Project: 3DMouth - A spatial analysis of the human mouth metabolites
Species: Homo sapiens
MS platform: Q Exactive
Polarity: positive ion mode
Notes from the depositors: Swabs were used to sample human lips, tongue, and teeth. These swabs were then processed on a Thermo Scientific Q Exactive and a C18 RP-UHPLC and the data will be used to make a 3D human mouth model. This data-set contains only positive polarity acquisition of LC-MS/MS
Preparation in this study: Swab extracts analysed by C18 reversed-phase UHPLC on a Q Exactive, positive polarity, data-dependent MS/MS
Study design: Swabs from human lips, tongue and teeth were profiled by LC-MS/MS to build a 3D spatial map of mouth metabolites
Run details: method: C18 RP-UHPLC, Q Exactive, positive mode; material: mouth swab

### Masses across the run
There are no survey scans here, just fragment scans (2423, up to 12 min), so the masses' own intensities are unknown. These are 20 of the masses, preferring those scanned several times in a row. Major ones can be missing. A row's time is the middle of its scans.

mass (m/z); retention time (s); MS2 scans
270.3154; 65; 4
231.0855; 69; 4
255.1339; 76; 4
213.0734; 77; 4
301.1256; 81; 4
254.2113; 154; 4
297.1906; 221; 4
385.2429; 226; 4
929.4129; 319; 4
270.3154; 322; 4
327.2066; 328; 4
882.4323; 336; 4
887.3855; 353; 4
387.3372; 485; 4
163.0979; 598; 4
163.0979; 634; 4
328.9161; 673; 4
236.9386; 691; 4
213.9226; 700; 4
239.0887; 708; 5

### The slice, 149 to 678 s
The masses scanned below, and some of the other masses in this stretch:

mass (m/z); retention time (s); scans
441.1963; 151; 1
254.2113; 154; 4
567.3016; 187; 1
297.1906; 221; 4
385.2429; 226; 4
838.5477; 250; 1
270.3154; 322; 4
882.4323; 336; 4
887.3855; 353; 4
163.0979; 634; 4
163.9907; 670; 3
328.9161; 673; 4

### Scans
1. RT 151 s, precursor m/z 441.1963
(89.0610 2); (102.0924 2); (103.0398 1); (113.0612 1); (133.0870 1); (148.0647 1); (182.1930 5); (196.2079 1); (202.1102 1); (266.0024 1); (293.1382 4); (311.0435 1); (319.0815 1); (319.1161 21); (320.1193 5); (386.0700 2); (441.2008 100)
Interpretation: Tentative composition C23H26N6NaO2+. This ion alone may not settle the call. Confidence 0.72.
Fragment ions: 441.2008 precursor; 102.0924 C5H12NO+

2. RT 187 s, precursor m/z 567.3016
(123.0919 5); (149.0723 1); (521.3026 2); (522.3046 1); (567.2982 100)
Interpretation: The ion is C24H48NaO13+. This ion alone may not settle the call.

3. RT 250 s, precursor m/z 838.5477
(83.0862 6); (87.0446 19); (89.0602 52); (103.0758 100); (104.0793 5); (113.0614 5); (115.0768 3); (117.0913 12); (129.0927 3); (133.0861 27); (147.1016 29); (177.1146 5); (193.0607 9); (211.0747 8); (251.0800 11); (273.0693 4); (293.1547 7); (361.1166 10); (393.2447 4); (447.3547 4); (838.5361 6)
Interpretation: C38H80NO18+; most likely C38H76O18 as [M+NH4]+. No structure assigned. Confidence 0.74.
Fragment ions: 838.5361 precursor; 293.1547 C20H21O2+; 211.0747 C14H11O2+; 147.1016 C7H15O3+; 117.0913 C6H13O2+; 113.0614 C6H9O2+; 103.0758 C5H11O2+; 89.0602 C4H9O2+; 87.0446 C4H7O2+; 83.0862 C6H11+
Candidates for C38H76O18 [M+NH4]+, with the chance of each: C=CCOCCOCCOCCOCCOCCOCCOCCOCCOCCOCCOCCOCCOCCOCCOCCOCCOCCOC: 32%; C=COCCCOCCOCCOCCOCCOCCOCCOCCOCCOCCOCCOCCOCCOCCOCCOCCOCCOC: 5%; none of these: 63%

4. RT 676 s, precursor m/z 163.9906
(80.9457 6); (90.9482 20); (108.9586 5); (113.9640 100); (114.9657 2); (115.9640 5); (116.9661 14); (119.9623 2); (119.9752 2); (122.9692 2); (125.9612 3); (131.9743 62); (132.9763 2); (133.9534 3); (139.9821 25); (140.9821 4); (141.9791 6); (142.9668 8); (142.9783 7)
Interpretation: Likely inorganic or metal-containing ion. Confidence 0.80.

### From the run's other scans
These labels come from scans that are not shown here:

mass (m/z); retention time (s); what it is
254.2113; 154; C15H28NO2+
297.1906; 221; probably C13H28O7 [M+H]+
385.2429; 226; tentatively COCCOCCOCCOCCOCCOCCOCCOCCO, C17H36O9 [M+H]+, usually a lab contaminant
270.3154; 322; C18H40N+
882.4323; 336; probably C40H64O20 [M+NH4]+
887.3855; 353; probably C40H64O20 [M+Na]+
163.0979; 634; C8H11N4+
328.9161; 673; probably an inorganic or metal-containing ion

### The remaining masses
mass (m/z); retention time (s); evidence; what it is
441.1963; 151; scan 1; tentatively C23H26N6NaO2+
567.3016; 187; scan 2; probably C24H48NaO13+
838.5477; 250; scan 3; probably C38H76O18 [M+NH4]+
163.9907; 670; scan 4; probably an inorganic or metal-containing ion